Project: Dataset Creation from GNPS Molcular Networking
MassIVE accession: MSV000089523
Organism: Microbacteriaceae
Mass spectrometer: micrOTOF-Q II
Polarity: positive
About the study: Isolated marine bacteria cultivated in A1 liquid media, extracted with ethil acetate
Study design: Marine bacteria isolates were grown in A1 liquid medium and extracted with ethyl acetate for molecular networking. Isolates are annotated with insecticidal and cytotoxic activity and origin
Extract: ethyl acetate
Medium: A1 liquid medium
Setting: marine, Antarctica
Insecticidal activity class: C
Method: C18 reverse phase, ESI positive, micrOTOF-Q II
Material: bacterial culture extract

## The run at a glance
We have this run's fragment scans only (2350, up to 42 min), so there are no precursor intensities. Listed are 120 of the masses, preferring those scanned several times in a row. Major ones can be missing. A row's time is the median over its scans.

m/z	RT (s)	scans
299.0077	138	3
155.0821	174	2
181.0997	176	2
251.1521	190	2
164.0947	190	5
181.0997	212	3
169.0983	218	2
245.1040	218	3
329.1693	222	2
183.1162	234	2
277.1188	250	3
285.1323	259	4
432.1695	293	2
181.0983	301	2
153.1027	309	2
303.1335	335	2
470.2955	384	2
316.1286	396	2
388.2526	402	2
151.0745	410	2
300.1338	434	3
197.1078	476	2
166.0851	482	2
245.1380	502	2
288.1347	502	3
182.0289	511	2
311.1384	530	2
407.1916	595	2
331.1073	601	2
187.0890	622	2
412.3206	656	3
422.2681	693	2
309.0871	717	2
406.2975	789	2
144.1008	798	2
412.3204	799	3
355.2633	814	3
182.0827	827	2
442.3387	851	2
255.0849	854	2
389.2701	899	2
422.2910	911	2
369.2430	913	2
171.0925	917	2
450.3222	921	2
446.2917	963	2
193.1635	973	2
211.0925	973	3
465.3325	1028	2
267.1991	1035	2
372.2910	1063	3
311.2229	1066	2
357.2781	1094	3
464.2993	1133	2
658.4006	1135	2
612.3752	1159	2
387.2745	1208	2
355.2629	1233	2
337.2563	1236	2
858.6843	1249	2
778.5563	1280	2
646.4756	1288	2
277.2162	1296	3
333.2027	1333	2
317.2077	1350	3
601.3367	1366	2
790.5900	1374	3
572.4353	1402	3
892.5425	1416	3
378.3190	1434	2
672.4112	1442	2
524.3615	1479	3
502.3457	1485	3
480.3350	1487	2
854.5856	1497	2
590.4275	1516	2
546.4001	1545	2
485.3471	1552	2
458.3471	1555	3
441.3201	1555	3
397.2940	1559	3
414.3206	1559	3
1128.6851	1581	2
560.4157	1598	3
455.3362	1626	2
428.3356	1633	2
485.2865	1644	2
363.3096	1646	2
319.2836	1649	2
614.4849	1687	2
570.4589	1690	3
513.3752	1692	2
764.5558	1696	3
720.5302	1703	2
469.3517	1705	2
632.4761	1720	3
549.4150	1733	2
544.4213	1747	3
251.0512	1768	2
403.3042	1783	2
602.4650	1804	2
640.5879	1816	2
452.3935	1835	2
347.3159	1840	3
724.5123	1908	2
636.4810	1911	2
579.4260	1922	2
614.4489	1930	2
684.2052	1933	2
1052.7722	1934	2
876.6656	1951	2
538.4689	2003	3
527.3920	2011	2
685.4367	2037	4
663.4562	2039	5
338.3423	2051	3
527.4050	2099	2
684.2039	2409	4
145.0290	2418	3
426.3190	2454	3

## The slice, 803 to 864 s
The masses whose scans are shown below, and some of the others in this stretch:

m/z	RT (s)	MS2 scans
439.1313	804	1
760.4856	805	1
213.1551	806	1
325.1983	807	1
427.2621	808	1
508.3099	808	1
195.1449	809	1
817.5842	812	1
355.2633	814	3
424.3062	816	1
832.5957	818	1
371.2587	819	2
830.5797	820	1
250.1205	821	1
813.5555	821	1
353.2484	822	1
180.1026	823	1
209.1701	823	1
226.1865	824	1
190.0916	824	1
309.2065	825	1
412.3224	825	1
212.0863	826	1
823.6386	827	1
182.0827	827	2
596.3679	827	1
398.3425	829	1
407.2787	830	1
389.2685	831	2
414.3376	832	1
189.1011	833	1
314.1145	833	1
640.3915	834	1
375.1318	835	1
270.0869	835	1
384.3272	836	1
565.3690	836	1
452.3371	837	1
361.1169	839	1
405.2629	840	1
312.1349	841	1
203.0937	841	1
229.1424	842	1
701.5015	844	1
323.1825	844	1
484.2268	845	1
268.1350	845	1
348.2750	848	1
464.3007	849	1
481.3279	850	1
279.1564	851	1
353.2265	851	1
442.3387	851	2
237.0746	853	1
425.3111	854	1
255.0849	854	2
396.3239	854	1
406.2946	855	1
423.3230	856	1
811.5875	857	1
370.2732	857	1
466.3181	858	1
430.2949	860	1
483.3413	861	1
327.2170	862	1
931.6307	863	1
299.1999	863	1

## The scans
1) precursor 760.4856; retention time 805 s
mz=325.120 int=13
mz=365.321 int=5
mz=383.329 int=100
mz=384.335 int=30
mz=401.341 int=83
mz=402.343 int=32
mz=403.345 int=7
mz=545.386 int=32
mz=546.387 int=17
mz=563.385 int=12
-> Peaks explained: 401.341 C27H45O2+, 383.329 C27H43O+. Ion C39H70NO13+, likely [M+NH4]+ of C39H66O13; structure open. Confidence 0.93. Likely class: Steroids and steroid derivatives.

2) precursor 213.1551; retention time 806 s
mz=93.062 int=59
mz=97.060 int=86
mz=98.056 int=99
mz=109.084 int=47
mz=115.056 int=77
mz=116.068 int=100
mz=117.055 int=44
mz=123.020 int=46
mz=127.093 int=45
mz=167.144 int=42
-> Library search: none. No formula scored well.

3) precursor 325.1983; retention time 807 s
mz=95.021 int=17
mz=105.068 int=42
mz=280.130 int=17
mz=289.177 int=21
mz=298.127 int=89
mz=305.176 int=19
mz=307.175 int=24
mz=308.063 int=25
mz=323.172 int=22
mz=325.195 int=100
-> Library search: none. No formula scored well.

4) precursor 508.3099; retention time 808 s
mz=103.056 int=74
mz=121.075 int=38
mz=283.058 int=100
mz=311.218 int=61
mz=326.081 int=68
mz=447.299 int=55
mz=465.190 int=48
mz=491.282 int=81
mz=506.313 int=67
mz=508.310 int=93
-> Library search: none. No formula scored well. Losses from the precursor: NH3 to 491.282. Fragments with one fitting formula: 121.075 C7H9N2+.

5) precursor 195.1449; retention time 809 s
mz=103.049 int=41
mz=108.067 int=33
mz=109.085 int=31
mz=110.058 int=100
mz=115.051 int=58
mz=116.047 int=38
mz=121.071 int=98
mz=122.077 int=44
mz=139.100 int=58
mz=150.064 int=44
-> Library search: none. No formula scored well.

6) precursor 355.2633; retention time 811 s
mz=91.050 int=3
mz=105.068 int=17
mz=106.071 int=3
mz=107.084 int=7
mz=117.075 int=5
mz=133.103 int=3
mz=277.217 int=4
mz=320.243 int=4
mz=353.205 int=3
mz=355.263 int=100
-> The ion is C24H35O2+. A better scan would help confirm this.

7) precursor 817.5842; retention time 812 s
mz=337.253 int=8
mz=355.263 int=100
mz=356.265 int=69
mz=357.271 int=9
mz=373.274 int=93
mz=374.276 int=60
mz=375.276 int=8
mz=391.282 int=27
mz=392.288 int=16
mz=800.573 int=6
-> Ion formula probably C48H81O10+. The call may need more than this one scan.

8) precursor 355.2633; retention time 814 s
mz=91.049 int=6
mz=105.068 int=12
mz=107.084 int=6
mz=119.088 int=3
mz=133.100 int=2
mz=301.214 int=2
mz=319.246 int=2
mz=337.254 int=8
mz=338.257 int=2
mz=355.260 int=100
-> Fragments: 133.100 C10H13+, 105.068 C8H9+. Ion formula probably C24H35O2+.

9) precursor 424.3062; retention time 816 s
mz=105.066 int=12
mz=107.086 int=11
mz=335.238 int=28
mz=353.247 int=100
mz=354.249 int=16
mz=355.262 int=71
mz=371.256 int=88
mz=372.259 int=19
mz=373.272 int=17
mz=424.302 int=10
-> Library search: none. Formula candidates: C24H42NO5+ 0.53. Assuming C24H42NO5+: peaks explained: 371.256 C24H35O3+, 353.247 C24H33O2+.

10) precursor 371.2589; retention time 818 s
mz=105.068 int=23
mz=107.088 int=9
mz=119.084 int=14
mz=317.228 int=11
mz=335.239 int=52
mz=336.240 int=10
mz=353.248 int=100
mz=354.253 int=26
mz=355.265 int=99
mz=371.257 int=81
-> The ion is C24H35O3+. A better scan would help confirm this.

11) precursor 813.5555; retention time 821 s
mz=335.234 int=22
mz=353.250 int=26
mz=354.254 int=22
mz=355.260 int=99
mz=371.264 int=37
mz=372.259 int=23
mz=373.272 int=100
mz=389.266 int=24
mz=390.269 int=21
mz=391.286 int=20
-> Fragments: 373.272 C24H37O3+, 355.260 C24H35O2+, 353.250 C17H37O7+. Ion formula probably C48H77O10+. Confidence 0.77.
Structure candidates for C24H38O5 [2M+H]+, most likely first:
- CC(CCC(=O)O)C1CCC2C3C(O)C(=O)C4CC(O)CCC4(C)C3CCC12C (0.18)
- none of these (0.82)

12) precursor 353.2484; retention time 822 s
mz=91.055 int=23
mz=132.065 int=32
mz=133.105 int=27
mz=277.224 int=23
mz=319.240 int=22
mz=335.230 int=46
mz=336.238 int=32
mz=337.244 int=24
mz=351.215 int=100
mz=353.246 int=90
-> Ion formula probably C24H33O2+. Much of the strong signal is not assigned to this ion.

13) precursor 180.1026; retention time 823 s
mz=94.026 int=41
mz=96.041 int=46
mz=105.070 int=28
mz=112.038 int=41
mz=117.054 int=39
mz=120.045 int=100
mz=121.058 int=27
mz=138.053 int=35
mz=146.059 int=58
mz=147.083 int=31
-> Fragment formulas: 146.059 C9H8NO+, 120.045 C7H6NO+, 105.070 C8H9+. Ion C10H14NO2+, likely [M+H]+ of C10H13NO2; structure open. Much of the strong signal is not assigned to this ion.

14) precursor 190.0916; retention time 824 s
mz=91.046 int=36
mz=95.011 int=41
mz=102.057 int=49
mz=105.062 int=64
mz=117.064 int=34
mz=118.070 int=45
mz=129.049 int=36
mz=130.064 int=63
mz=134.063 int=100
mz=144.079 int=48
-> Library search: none. No formula scored well.

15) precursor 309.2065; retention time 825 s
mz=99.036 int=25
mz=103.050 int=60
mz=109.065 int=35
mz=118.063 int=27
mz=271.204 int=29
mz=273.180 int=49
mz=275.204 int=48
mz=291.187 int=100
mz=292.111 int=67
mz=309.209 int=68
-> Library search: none. No formula scored well. Fragments with one fitting formula: 103.050 C3H7N2O2+.

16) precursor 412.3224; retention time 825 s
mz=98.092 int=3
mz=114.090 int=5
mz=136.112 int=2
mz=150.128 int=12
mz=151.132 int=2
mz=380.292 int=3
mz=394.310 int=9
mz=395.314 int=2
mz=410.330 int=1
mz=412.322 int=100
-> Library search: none. No formula scored well. Losses from the precursor: H2O to 394.310. Fragments with one fitting formula: 136.112 C9H14N+.

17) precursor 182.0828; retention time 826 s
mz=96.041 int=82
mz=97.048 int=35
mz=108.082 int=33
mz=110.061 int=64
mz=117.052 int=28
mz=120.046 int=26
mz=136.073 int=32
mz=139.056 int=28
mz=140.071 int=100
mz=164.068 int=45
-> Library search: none. No formula scored well. Losses from the precursor: C2H2O to 140.071, C2H2O3 to 108.082.

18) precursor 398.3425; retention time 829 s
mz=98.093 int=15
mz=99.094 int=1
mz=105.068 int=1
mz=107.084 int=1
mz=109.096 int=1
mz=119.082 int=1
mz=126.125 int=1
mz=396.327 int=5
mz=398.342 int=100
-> The ion is C27H44NO+. A better scan would help confirm this.

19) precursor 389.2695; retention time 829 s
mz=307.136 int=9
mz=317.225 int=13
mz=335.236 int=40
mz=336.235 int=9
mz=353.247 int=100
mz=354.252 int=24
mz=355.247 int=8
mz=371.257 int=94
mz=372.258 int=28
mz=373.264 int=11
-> Assigned ions: 371.257 C24H35O3+, 353.247 C24H33O2+. Ion C24H37O4+, likely [M+H]+ of C24H36O4; structure open. Confidence 0.78. Likely class: Steroids and steroid derivatives.

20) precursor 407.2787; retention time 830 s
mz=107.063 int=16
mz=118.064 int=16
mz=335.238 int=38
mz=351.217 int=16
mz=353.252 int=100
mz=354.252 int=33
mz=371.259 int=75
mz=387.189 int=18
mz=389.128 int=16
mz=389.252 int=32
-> Ion formula probably C24H39O5+.

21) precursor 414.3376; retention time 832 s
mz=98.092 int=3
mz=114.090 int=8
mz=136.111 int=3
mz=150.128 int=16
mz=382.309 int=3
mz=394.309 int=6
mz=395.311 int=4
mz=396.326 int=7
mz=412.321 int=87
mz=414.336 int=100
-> Peaks explained: 396.326 C27H42NO+, 150.128 C10H16N+. Ion C27H44NO2+, likely [M+H]+ of C27H43NO2; structure open.

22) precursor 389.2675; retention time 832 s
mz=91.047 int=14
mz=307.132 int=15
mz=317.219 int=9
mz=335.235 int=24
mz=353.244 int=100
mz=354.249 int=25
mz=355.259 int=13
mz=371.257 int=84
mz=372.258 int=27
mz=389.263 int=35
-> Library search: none. No formula scored well. Losses from the precursor: 2 H2O to 353.244, 3 H2O to 335.235.

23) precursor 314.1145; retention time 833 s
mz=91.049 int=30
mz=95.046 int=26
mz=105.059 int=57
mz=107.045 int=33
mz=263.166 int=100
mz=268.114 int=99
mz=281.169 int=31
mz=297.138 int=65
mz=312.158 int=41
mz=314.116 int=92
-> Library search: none. No formula scored well.

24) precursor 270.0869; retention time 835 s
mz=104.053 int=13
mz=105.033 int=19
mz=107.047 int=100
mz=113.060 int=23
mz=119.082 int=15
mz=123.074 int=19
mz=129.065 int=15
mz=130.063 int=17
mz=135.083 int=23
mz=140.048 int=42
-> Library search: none. No formula scored well. Fragments with one fitting formula: 129.065 C5H9N2O2+, 113.060 C6H9O2+.

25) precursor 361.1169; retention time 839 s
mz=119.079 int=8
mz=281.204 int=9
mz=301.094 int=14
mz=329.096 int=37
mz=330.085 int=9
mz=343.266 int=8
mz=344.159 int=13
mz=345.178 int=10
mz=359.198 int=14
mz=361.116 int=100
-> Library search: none. No formula scored well. Losses from the precursor: C2H4O2 to 301.094.

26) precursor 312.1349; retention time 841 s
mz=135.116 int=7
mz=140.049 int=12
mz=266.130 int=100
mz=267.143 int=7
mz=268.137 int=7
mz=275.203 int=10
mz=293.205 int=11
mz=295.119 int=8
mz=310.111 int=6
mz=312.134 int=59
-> Ion formula probably C17H18N3O3+.

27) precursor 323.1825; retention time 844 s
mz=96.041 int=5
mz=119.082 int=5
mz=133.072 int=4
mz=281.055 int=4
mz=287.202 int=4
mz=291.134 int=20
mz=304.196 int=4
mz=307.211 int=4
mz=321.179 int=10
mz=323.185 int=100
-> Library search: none. No formula scored well.

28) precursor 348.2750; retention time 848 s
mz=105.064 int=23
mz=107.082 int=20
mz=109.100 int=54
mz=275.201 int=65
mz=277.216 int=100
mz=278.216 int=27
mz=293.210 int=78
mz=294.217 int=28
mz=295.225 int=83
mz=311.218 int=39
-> The ion is C18H38NO5+. A better scan would help confirm this.

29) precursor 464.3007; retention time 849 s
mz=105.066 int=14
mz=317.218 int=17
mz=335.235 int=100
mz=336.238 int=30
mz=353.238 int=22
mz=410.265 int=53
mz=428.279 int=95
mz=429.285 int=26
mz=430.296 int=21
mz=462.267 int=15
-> Fragment formulas: 428.279 C26H38NO4+, 410.265 C26H36NO3+, 335.235 C24H31O+. Ion C26H42NO6+, likely [M+H]+ of C26H41NO6; structure open. Confidence 0.86. Likely class: Steroids and steroid derivatives.
Structure candidates for C26H41NO6 [M+H]+, most likely first:
- 7-oxo-glycodeoxycholate, CC(CCC(=O)NCC(=O)O)C1CCC2C3C(=O)CC4CC(O)CCC4(C)C3CC(O)C12C (0.12)
- none of these (0.88)

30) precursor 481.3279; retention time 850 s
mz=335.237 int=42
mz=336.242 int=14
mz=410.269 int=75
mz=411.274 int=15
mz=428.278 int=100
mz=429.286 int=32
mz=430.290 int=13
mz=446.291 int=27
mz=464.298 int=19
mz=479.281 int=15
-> Appears at about the same time as scan 29, and the two masses fit one molecule, C26H41NO6, as [M+H]+ there and [M+NH4]+ here. The ion is then C26H45N2O6+.
Structure candidates for C26H41NO6 [M+NH4]+, most likely first:
- 7-oxo-glycodeoxycholate, CC(CCC(=O)NCC(=O)O)C1CCC2C3C(=O)CC4CC(O)CCC4(C)C3CC(O)C12C (0.16)
- none of these (0.84)

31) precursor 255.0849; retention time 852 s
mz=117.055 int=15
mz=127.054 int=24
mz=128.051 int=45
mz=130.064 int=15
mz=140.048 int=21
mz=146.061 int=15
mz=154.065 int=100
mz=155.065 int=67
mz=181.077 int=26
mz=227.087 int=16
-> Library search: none. No formula scored well. Fragments with one fitting formula: 130.064 C9H8N+, 127.054 C10H7+, 117.055 C5H9O3+.

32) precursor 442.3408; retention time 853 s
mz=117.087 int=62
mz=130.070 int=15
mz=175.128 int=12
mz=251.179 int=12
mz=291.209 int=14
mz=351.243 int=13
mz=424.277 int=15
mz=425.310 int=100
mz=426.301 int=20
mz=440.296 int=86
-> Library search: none. No formula scored well.

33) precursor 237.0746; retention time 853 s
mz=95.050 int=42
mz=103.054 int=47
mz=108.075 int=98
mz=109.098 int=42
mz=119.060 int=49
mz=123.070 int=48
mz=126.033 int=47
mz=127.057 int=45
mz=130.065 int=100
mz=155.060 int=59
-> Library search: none. No formula scored well. Fragments with one fitting formula: 130.065 C9H8N+, 119.060 C7H7N2+, 103.054 C8H7+.

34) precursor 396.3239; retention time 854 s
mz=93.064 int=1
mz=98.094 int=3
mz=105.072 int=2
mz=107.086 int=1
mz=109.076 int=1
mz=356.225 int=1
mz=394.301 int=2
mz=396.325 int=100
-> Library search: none. No formula scored well. Fragments with one fitting formula: 109.076 C6H9N2+, 107.086 C8H11+.

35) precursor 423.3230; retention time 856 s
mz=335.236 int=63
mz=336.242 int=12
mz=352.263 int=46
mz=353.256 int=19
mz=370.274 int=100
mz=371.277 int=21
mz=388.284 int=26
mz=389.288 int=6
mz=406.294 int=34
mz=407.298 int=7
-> Fragments: 406.294 C24H40NO4+, 388.284 C24H38NO3+, 370.274 C24H36NO2+, 352.263 C24H34NO+. Ion formula probably C24H43N2O4+. Confidence 0.84. Likely class: Steroids and steroid derivatives.

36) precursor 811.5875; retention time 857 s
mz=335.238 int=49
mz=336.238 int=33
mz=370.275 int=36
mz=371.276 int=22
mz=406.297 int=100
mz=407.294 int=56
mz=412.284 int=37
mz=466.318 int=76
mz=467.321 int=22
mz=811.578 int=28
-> Assigned product ions: 412.284 C26H38NO3+, 407.294 C28H39O2+, 371.276 C21H39O5+. Ion formula probably C48H79N2O8+. Confidence 0.76.

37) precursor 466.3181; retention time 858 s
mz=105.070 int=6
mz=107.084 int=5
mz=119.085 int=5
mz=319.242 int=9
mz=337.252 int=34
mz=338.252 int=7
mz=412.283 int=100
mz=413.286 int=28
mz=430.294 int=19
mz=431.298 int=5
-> Fragments: 430.294 C26H40NO4+, 412.283 C26H38NO3+, 337.252 C24H33O+, 319.242 C24H31+. The ion is C26H44NO6+. Confidence 1.00.

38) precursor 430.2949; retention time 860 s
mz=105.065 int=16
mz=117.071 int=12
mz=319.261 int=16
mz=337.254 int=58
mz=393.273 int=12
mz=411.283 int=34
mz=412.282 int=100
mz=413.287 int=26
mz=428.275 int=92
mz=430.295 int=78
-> Fragment formulas: 412.282 C26H38NO3+, 319.261 C21H35O2+. Ion formula probably C26H40NO4+.

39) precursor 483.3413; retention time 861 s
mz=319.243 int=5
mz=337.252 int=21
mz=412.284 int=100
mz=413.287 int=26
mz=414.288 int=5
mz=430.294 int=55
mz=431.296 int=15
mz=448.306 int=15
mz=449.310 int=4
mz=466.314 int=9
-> Fragments: 448.306 C26H42NO5+, 430.294 C26H40NO4+, 412.284 C26H38NO3+, 337.252 C24H33O+. [M+NH4]+ of C26H43NO6: glycocholic acid, CC(CCC(=O)NCC(=O)O)C1CCC2C3C(O)CC4CC(O)CCC4(C)C3CC(O)C12C, or an isomer much like it. Confidence 1.00. Likely class: Steroids and steroid derivatives.
Structure candidates for C26H43NO6 [M+NH4]+, most likely first:
- glycocholic acid, CC(CCC(=O)NCC(=O)O)C1CCC2C3C(O)CC4CC(O)CCC4(C)C3CC(O)C12C (0.36)
- CC(CCC(=O)NCC(=O)O)C1CCC2C3(O)CCC4CC(O)CCC4(C)C3CC(O)C12C (0.15)
- glycohyocholic acid, CC(CCC(=O)NCC(=O)O)C1CCC2C3C(O)C(O)C4CC(O)CCC4(C)C3CCC12C (0.13)
- CC(CCC(=O)NCC(=O)O)C1CCC2C3CC(O)C4CC(O)CCC4(C)C3CC(O)C12C (0.12)
- none of these (0.24)

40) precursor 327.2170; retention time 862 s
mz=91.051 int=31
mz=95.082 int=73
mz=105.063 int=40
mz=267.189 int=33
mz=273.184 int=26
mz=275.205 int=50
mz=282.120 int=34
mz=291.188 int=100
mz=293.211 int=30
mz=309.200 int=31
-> Ion formula probably C18H31O5+. Much of the strong signal is not assigned to this ion.

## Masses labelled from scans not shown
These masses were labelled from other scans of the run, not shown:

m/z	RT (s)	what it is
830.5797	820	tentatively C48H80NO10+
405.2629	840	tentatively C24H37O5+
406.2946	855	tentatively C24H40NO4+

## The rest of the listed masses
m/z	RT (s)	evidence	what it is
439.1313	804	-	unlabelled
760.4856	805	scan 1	probably C39H66O13 [M+NH4]+
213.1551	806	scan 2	unlabelled
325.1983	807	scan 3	unlabelled
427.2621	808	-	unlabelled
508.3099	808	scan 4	unlabelled
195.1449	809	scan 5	unlabelled
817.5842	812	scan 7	tentatively C48H81O10+
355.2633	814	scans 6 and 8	probably C24H35O2+
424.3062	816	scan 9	unlabelled
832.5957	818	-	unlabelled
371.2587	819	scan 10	probably C24H35O3+
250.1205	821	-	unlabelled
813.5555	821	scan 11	tentatively C48H77O10+
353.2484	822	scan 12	tentatively C24H33O2+ (the spectrum may be mixed)
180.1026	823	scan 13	probably C10H13NO2 [M+H]+ (the spectrum may be mixed)
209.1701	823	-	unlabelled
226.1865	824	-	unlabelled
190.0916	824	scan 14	unlabelled
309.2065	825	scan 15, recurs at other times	unlabelled (perhaps background, or a peak's tail)
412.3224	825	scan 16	unlabelled
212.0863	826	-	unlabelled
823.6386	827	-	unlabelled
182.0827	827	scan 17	unlabelled
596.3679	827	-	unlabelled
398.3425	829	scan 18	probably C27H44NO+
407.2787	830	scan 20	tentatively C24H39O5+
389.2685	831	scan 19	probably C24H36O4 [M+H]+
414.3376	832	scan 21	probably C27H43NO2 [M+H]+
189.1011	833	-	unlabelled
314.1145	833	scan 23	unlabelled
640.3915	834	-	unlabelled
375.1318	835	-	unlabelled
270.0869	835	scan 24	unlabelled
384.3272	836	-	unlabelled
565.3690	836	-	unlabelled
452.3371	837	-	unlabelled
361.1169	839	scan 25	unlabelled
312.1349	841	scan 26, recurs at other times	tentatively C17H18N3O3+ (perhaps background, or a peak's tail)
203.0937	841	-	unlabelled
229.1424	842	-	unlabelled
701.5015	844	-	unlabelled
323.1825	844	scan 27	unlabelled
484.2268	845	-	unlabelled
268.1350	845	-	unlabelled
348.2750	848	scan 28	probably C18H38NO5+
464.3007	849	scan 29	probably C26H41NO6 [M+H]+
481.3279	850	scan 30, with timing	probably [M+NH4]+ of the molecule that gives 464.3007 (C26H41NO6)
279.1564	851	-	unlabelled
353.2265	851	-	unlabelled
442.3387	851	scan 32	unlabelled
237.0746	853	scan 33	unlabelled
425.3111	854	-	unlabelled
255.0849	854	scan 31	unlabelled
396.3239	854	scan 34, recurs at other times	unlabelled (perhaps background, or a peak's tail)
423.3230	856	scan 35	tentatively C24H43N2O4+
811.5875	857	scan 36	tentatively C48H79N2O8+
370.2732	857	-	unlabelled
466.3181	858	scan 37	C26H44NO6+
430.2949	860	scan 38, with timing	probably [M+H-2H2O]+ of the molecule that gives 483.3413 (glycocholic acid or an isomer)
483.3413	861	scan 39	glycocholic acid or an isomer, C26H43NO6 [M+NH4]+
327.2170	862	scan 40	tentatively C18H31O5+ (the spectrum may be mixed)
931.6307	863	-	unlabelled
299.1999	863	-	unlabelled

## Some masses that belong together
- At 849 s, 2 masses probably come from one molecule, C26H41NO6: 464.3007 [M+H]+ and 481.3279 [M+NH4]+.
- At 861 s, 2 masses probably come from one molecule, glycocholic acid or an isomer (C26H43NO6): 483.3413 [M+NH4]+ and 430.2949 [M+H-2H2O]+.